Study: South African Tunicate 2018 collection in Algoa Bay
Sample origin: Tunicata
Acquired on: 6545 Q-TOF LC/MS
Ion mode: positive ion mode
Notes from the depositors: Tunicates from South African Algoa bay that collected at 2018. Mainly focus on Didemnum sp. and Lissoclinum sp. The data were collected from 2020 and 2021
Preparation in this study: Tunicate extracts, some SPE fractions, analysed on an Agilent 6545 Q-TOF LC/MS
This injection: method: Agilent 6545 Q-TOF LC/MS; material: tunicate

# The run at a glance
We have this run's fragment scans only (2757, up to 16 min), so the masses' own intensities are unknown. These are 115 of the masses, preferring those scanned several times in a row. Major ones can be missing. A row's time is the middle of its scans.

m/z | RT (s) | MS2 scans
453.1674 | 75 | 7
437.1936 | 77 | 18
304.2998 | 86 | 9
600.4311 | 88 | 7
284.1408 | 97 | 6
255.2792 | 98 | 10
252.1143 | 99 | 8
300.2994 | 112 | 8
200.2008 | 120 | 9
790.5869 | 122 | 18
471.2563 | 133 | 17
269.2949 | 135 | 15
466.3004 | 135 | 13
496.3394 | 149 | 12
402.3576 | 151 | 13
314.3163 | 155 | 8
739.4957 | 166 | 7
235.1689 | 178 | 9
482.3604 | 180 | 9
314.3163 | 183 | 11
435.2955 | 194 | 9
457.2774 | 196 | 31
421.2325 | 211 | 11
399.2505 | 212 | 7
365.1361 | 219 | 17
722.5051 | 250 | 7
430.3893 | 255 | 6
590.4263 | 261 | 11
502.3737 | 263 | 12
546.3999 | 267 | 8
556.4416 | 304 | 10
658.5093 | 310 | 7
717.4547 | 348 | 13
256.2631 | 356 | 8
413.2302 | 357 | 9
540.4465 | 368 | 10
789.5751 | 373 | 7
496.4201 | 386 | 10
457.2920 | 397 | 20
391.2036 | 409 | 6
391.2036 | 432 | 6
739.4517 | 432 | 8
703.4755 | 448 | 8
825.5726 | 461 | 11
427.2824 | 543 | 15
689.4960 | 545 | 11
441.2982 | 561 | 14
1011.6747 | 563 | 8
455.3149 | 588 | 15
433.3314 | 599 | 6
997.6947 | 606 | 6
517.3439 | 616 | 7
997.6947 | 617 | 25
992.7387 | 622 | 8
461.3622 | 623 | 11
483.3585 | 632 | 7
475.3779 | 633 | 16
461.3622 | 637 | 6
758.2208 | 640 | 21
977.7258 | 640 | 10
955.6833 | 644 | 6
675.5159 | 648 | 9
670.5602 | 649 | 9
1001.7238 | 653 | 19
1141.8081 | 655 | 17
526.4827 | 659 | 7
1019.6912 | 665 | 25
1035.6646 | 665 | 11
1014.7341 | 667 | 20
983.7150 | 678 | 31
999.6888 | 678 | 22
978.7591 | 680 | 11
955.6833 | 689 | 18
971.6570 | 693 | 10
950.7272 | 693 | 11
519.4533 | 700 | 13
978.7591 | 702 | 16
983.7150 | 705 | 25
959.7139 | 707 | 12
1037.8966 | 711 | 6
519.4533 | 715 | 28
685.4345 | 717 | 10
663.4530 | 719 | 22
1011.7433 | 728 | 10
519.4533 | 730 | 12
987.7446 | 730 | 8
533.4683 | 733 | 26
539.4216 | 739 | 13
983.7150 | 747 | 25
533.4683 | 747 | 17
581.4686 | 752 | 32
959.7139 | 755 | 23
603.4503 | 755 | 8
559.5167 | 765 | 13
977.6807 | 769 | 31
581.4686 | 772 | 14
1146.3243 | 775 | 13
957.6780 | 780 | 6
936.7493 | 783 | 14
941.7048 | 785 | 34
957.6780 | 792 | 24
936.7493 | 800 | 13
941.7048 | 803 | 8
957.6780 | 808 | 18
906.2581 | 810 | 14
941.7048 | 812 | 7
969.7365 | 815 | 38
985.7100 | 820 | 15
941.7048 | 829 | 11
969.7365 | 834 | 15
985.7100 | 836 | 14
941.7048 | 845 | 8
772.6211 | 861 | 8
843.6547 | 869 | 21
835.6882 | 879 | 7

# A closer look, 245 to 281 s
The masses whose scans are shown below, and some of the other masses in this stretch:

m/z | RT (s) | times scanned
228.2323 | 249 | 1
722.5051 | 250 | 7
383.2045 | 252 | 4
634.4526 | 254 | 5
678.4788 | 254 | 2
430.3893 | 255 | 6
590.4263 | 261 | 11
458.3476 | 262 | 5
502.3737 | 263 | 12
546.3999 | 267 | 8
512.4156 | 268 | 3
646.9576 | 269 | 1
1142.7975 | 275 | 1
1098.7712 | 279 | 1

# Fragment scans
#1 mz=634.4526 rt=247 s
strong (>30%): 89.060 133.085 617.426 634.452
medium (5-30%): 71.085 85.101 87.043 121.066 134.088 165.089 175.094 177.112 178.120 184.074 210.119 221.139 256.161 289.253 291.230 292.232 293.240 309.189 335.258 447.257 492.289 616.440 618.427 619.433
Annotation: Composition C33H64NO10+; not identified further.
Peak formulas, by exact mass: m/z 71.085 C5H11+ | m/z 85.101 C6H13+ | m/z 89.060 C4H9O2+ | m/z 121.066 C8H9O+ | m/z 133.085 C6H13O3+ | m/z 177.112 C8H17O4+ | m/z 221.139 C10H21O5+ | m/z 289.253 C20H33O+ | m/z 291.230 C19H31O2+ | m/z 309.189 C14H29O7+ | m/z 335.258 C21H35O3+ | m/z 447.257 C22H39O9+ loss of C11H25NO | m/z 616.440 C33H62NO9+ loss of H2O | m/z 617.426 C33H61O10+ loss of NH3 | m/z 634.452 precursor

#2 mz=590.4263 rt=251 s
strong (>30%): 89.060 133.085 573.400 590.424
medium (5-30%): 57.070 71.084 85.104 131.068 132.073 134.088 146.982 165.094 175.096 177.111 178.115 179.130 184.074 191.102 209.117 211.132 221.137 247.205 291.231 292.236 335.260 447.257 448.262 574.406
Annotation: Likely CCCCCCCCCc1ccc(OCCOCCOCCOCCOCCOCCOCCOCCO)cc1 (C31H56O9, [M+NH4]+). Class: Phenol ethers.
Candidates for C31H56O9 [M+NH4]+, with the chance of each: CCCCCCCCCc1ccc(OCCOCCOCCOCCOCCOCCOCCOCCO)cc1, p=71% | not listed, p=29%
Peak formulas, by exact mass: m/z 57.070 C4H9+ | m/z 175.096 C8H15O4+ | m/z 209.117 C12H17O3+ | m/z 211.132 C12H19O3+ | m/z 247.205 C17H27O+ | m/z 291.231 C19H31O2+ | m/z 447.257 C22H39O9+ loss of C9H21N | m/z 573.400 C31H57O9+ loss of NH3 | m/z 590.424 precursor

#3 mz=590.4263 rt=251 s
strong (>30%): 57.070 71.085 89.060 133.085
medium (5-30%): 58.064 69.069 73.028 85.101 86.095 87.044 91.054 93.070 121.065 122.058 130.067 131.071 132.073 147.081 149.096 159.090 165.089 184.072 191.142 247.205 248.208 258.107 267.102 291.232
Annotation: [M+NH4]+ of C31H56O9; best candidate, uncertain: CCCCCCCCCc1ccc(OCCOCCOCCOCCOCCOCCOCCOCCO)cc1.
Candidates for C31H56O9 [M+NH4]+, with the chance of each: CCCCCCCCCc1ccc(OCCOCCOCCOCCOCCOCCOCCOCCO)cc1, p=63% | CCCCCCC(C)(C)c1ccc(OCCOCCOCCOCCOCCOCCOCCOCCO)cc1, p=6% | CCCCCCCCCc1ccccc1OCCOCCOCCOCCOCCOCCOCCOCCO, p=4% | not listed, p=27%
Peak formulas, by exact mass: m/z 57.070 C4H9+ | m/z 69.069 C5H9+ | m/z 71.085 C5H11+ | m/z 73.028 C3H5O2+ | m/z 85.101 C6H13+ | m/z 87.044 C4H7O2+ | m/z 91.054 C7H7+ | m/z 93.070 C7H9+ | m/z 121.065 C8H9O+ | m/z 131.071 C6H11O3+ | m/z 147.081 C10H11O+ | m/z 149.096 C10H13O+ | m/z 191.142 C13H19O+ | m/z 247.205 C17H27O+ | m/z 267.102 C17H15O3+ | m/z 291.232 C19H31O2+

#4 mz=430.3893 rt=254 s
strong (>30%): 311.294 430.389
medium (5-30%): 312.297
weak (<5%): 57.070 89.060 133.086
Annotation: Best ion formula, uncertain: C25H52NO4+.
Candidates for C25H52NO4 [M]+, with the chance of each: bis(2-hydroxyethyl)-methyl-(2-octadecanoyloxyethyl)azanium, CCCCCCCCCCCCCCCCCC(=O)OCC[N+](C)(CCO)CCO, p=45% | not listed, p=55%
Peak formulas, by exact mass: m/z 311.294 C20H39O2+ loss of C5H13NO2 | m/z 430.389 precursor

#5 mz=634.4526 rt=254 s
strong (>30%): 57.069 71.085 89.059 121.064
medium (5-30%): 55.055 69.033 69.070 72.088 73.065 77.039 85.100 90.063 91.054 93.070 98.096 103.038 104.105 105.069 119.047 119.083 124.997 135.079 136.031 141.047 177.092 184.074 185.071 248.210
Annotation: [M+NH4]+ of C33H60O10; a weak lead is Nonoxynol-9, CCCCCCCCCc1ccc(OCCOCCOCCOCCOCCOCCOCCOCCOCCO)cc1 or something close to it.
Candidates for C33H60O10 [M+NH4]+, with the chance of each: Nonoxynol-9, CCCCCCCCCc1ccc(OCCOCCOCCOCCOCCOCCOCCOCCOCCO)cc1, p=25% | not listed, p=75%
Peak formulas, by exact mass: m/z 55.055 C4H7+ | m/z 57.069 C4H9+ | m/z 69.033 C4H5O+ | m/z 69.070 C5H9+ | m/z 71.085 C5H11+ | m/z 73.065 C4H9O+ | m/z 77.039 C6H5+ | m/z 85.100 C6H13+ | m/z 89.059 C4H9O2+ | m/z 91.054 C7H7+ | m/z 93.070 C7H9+ | m/z 105.069 C8H9+ | m/z 121.064 C8H9O+ | m/z 177.092 C11H13O2+

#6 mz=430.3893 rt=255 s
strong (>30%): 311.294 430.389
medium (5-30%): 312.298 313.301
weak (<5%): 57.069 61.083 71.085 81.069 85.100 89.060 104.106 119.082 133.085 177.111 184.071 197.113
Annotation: Best ion formula, uncertain: C25H52NO4+. A better scan would help confirm this.
Peak formulas, by exact mass: m/z 81.069 C6H9+ | m/z 311.294 C20H39O2+ loss of C5H13NO2 | m/z 430.389 precursor

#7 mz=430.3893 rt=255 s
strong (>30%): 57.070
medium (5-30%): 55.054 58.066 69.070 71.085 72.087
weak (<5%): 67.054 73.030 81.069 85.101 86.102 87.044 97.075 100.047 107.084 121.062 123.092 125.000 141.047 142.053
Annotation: Composition C25H52NO4+; not identified further. A better scan would help confirm this.
Candidates for C25H52NO4 [M]+, with the chance of each: bis(2-hydroxyethyl)-methyl-(2-octadecanoyloxyethyl)azanium, CCCCCCCCCCCCCCCCCC(=O)OCC[N+](C)(CCO)CCO, p=30% | not listed, p=70%
Peak formulas, by exact mass: m/z 55.054 C4H7+ | m/z 57.070 C4H9+ | m/z 58.066 C3H8N+ | m/z 67.054 C5H7+ | m/z 69.070 C5H9+ | m/z 71.085 C5H11+ | m/z 81.069 C6H9+ | m/z 87.044 C4H7O2+

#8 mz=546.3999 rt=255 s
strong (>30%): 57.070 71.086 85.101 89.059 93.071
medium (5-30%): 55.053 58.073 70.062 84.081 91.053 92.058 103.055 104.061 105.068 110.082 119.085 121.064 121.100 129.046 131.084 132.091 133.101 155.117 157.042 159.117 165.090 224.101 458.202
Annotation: Best ion formula, uncertain: C29H56NO8+.
Candidates for C29H52O8 [M+NH4]+, with the chance of each: CCCCCCCCCc1ccc(OCCOCCOCCOCCOCCOCCOCCO)cc1, p=19% | CCCCCCCCCc1ccccc1OCCOCCOCCOCCOCCOCCOCCO, p=5% | CCCCCCCCCc1ccc(C(O)COCCOCCOCCOCCOCCOCCO)cc1, p=3% | not listed, p=73%
Peak formulas, by exact mass: m/z 57.070 C4H9+ | m/z 71.086 C5H11+ | m/z 85.101 C6H13+ | m/z 103.055 C8H7+ | m/z 104.061 C8H8+• | m/z 119.085 C9H11+ | m/z 121.064 C8H9O+ | m/z 133.101 C10H13+ | m/z 159.117 C12H15+ | m/z 165.090 C10H13O2+

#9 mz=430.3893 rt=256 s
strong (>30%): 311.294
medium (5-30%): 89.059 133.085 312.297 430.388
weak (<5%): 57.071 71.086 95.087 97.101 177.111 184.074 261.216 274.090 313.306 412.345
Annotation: [M]+ of C25H52NO4; a weak lead is bis(2-hydroxyethyl)-methyl-(2-octadecanoyloxyethyl)azanium, CCCCCCCCCCCCCCCCCC(=O)OCC[N+](C)(CCO)CCO or something close to it.
Peak formulas, by exact mass: m/z 71.086 C5H11+ | m/z 311.294 C20H39O2+ loss of C5H13NO2 | m/z 430.388 precursor

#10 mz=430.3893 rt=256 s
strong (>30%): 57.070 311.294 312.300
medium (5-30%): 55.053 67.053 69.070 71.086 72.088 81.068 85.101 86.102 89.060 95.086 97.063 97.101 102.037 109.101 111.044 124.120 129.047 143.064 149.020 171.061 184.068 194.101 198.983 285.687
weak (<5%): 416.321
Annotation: Best ion formula, uncertain: C25H52NO4+.
Peak formulas, by exact mass: m/z 57.070 C4H9+ | m/z 67.053 C5H7+ | m/z 69.070 C5H9+ | m/z 71.086 C5H11+ | m/z 85.101 C6H13+ | m/z 95.086 C7H11+ | m/z 97.101 C7H13+ | m/z 109.101 C8H13+ | m/z 111.044 C6H7O2+ | m/z 311.294 C20H39O2+ loss of C5H13NO2

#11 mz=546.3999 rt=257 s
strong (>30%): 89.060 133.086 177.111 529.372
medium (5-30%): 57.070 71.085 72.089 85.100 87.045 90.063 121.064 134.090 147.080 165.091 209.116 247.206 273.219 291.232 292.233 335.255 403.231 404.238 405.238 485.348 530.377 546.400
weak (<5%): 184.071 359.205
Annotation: [M+NH4]+ of C29H52O8; a weak lead is CCCCCCCCCc1ccc(OCCOCCOCCOCCOCCOCCOCCO)cc1 or something close to it. Class: Benzene and substituted derivatives.
Candidates for C29H52O8 [M+NH4]+, with the chance of each: CCCCCCCCCc1ccc(OCCOCCOCCOCCOCCOCCOCCO)cc1, p=22% | CCCCCCC(C)(C)c1ccc(OCCOCCOCCOCCOCCOCCOCCO)cc1, p=18% | not listed, p=60%
Peak formulas, by exact mass: m/z 57.070 C4H9+ | m/z 71.085 C5H11+ | m/z 85.100 C6H13+ | m/z 87.045 C4H7O2+ | m/z 121.064 C8H9O+ | m/z 147.080 C10H11O+ | m/z 165.091 C10H13O2+ | m/z 209.116 C12H17O3+ | m/z 247.206 C17H27O+ | m/z 291.232 C19H31O2+ | m/z 359.205 C18H31O7+ loss of C11H25NO | m/z 403.231 C20H35O8+ loss of C9H21N | m/z 485.348 C27H49O7+ loss of C2H7NO | m/z 529.372 C29H53O8+ loss of NH3 | m/z 546.400 precursor

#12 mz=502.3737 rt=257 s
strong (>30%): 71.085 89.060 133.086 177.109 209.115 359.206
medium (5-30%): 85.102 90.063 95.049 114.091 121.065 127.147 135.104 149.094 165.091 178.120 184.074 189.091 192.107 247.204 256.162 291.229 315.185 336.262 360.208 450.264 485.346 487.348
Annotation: Best ion formula, uncertain: C27H52NO7+. A better scan would help confirm this.
Candidates for C27H48O7 [M+NH4]+, with the chance of each: CCCCCCCCCc1ccc(OCCOCCOCCOCCOCCOCCO)cc1, p=35% | CCCCCCCCCc1ccccc1OCCOCCOCCOCCOCCOCCO, p=4% | CCCCCCCCc1ccc(OCCOCCOCCOCCOCCOCCOC)cc1, p=3% | not listed, p=58%
Peak formulas, by exact mass: m/z 71.085 C5H11+ | m/z 85.102 C6H13+ | m/z 95.049 C6H7O+ | m/z 121.065 C8H9O+ | m/z 165.091 C10H13O2+ | m/z 189.091 C12H13O2+ | m/z 247.204 C17H27O+ | m/z 359.206 C18H31O7+ loss of C9H21N | m/z 485.346 C27H49O7+ loss of NH3

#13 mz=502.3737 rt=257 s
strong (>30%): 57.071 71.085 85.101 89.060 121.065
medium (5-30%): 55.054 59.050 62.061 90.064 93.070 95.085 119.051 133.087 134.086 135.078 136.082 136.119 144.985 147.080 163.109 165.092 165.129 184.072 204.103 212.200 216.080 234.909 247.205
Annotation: Best ion formula, uncertain: C27H52NO7+.
Candidates for C27H48O7 [M+NH4]+, with the chance of each: CCCCCCCCCc1ccc(OCCOCCOCCOCCOCCOCCO)cc1, p=38% | CCCCCCCCCc1ccccc1OCCOCCOCCOCCOCCOCCO, p=20% | CCCCCCC(C)(C)c1ccc(OCCOCCOCCOCCOCCOCCO)cc1, p=8% | not listed, p=34%
Peak formulas, by exact mass: m/z 55.054 C4H7+ | m/z 57.071 C4H9+ | m/z 59.050 C3H7O+ | m/z 71.085 C5H11+ | m/z 85.101 C6H13+ | m/z 93.070 C7H9+ | m/z 95.085 C7H11+ | m/z 121.065 C8H9O+ | m/z 147.080 C10H11O+ | m/z 165.092 C10H13O2+ | m/z 204.103 C12H14NO2+ | m/z 212.200 C13H26NO+ | m/z 247.205 C17H27O+

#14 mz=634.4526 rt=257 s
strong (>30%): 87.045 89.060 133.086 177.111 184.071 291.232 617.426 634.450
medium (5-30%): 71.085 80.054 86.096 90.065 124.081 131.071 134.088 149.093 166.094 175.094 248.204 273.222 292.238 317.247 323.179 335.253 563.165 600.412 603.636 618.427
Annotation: Losses from the precursor: NH3 to 617.426. Small ions: 133.086 C6H13O3+, 131.071 C6H11O3+, 89.060 C4H9O2+, 87.045 C4H7O2+, 86.096 C5H12N+, 71.085 C5H11+. Possible markers: 133.086 (polyethylene glycol unit), 89.060 (polyethylene glycol unit).

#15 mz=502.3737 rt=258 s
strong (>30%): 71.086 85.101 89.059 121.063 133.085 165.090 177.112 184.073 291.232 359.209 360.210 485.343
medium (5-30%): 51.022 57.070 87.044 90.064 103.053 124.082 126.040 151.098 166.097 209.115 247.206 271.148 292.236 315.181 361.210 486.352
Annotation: Small ions: 166.097 C8H12N3O+, 89.059 C4H9O2+, 87.044 C4H7O2+, 85.101 C6H13+, 71.086 C5H11+, 57.070 C4H9+, 51.022 C4H3+. Possible markers: 89.059 (polyethylene glycol unit).

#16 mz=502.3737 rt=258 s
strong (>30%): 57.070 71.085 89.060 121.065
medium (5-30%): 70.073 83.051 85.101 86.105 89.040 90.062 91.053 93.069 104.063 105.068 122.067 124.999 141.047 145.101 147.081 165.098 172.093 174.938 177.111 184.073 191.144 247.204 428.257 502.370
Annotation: Best ion formula, uncertain: C27H52NO7+.
Candidates for C27H48O7 [M+NH4]+, with the chance of each: CCCCCCCCCc1ccc(OCCOCCOCCOCCOCCOCCO)cc1, p=38% | CCCCCCCCCc1ccccc1OCCOCCOCCOCCOCCOCCO, p=22% | CCCCCCC(C)(C)c1ccc(OCCOCCOCCOCCOCCOCCO)cc1, p=4% | not listed, p=36%
Peak formulas, by exact mass: m/z 57.070 C4H9+ | m/z 71.085 C5H11+ | m/z 85.101 C6H13+ | m/z 91.053 C7H7+ | m/z 93.069 C7H9+ | m/z 121.065 C8H9O+ | m/z 145.101 C11H13+ | m/z 147.081 C10H11O+ | m/z 502.370 precursor

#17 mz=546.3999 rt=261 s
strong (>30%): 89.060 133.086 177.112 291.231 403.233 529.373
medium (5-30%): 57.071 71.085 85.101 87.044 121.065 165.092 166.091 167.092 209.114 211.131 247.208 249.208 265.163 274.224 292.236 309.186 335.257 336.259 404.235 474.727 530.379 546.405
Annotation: Composition C29H56NO8+; not identified further. Class: Benzene and substituted derivatives.
Peak formulas, by exact mass: m/z 57.071 C4H9+ | m/z 71.085 C5H11+ | m/z 85.101 C6H13+ | m/z 87.044 C4H7O2+ | m/z 121.065 C8H9O+ | m/z 167.092 C6H15O5+ | m/z 265.163 C12H25O6+ | m/z 291.231 C19H31O2+ | m/z 403.233 C20H35O8+ loss of C9H21N | m/z 529.373 C29H53O8+ loss of NH3 | m/z 546.405 precursor

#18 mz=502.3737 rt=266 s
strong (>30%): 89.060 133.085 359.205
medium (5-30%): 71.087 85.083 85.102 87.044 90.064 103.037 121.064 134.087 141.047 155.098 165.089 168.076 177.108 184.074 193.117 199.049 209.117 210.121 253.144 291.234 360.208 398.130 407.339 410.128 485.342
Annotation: Likely formula C27H48O7 ([M+NH4]+, ion C27H52NO7+).

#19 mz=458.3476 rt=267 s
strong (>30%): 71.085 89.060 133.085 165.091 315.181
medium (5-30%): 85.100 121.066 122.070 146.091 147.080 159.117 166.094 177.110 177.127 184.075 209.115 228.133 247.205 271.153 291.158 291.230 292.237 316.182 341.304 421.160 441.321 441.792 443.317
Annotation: Best ion formula, uncertain: C25H48NO6+. Class: Phenol ethers.
Peak formulas, by exact mass: m/z 71.085 C5H11+ | m/z 85.100 C6H13+ | m/z 147.080 C10H11O+ | m/z 159.117 C12H15+ | m/z 165.091 C10H13O2+ | m/z 177.127 C12H17O+ | m/z 247.205 C17H27O+ | m/z 271.153 C14H23O5+ loss of C11H25NO | m/z 315.181 C16H27O6+ loss of C9H21N | m/z 341.304 C21H41O3+ loss of C4H7NO3 | m/z 441.321 C25H45O6+ loss of NH3

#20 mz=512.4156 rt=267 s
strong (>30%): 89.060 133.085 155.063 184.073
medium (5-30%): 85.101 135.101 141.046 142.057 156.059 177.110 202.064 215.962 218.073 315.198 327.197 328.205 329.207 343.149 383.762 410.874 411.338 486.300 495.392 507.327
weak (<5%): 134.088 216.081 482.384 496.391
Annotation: Small ions: 135.101 C6H15O3+, 89.060 C4H9O2+, 85.101 C6H13+. Possible markers: 89.060 (polyethylene glycol unit).

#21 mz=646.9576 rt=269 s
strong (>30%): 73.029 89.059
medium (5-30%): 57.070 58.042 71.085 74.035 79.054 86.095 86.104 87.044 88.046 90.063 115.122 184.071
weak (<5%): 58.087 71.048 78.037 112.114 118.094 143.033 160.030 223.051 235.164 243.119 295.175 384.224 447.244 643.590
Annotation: Small ions: 89.059 C4H9O2+, 87.044 C4H7O2+, 79.054 C6H7+, 73.029 C3H5O2+, 71.085 C5H11+, 57.070 C4H9+. Possible markers: 89.059 (polyethylene glycol unit).

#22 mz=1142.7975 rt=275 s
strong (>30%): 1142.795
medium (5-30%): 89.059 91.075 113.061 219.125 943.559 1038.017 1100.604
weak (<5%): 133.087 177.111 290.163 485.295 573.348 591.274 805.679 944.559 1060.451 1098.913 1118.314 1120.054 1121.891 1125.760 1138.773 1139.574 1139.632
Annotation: Small ions: 91.075 C4H11O2+, 89.059 C4H9O2+. Possible markers: 89.059 (polyethylene glycol unit).

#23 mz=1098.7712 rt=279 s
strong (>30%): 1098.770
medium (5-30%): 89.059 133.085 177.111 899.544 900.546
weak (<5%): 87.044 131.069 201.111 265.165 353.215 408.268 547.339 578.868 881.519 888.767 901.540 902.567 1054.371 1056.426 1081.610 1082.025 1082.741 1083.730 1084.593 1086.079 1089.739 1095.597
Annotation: Small ions: 89.059 C4H9O2+, 87.044 C4H7O2+. Possible markers: 89.059 (polyethylene glycol unit).

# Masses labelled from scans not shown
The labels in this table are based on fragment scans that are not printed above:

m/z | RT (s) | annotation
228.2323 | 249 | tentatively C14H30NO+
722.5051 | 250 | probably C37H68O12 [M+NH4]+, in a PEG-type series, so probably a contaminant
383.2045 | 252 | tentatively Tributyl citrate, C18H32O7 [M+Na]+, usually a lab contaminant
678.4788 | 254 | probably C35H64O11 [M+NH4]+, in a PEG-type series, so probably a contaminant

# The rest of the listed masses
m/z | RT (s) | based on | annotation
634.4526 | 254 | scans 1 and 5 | tentatively Nonoxynol-9 or an isomer, C33H60O10 [M+NH4]+, usually a lab contaminant
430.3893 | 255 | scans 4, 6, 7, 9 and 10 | tentatively bis(2-hydroxyethyl)-methyl-(2-octadecanoyloxyethyl)azanium or an isomer, C25H52NO4 [M]+, usually a lab contaminant
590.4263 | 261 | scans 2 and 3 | likely CCCCCCCCCc1ccc(OCCOCCOCCOCCOCCOCCOCCOCCO)cc1, C31H56O9 [M+NH4]+, usually a lab contaminant
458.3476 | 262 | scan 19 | tentatively C25H48NO6+, in a PEG-type series, so probably a contaminant
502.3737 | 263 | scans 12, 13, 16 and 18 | probably C27H48O7 [M+NH4]+, in a PEG-type series, so probably a contaminant
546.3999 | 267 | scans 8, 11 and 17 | tentatively CCCCCCCCCc1ccc(OCCOCCOCCOCCOCCOCCOCCO)cc1 or an isomer, C29H52O8 [M+NH4]+, usually a lab contaminant
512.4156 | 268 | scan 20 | not assigned
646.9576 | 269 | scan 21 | not assigned
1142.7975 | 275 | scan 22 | not assigned
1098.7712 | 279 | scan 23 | not assigned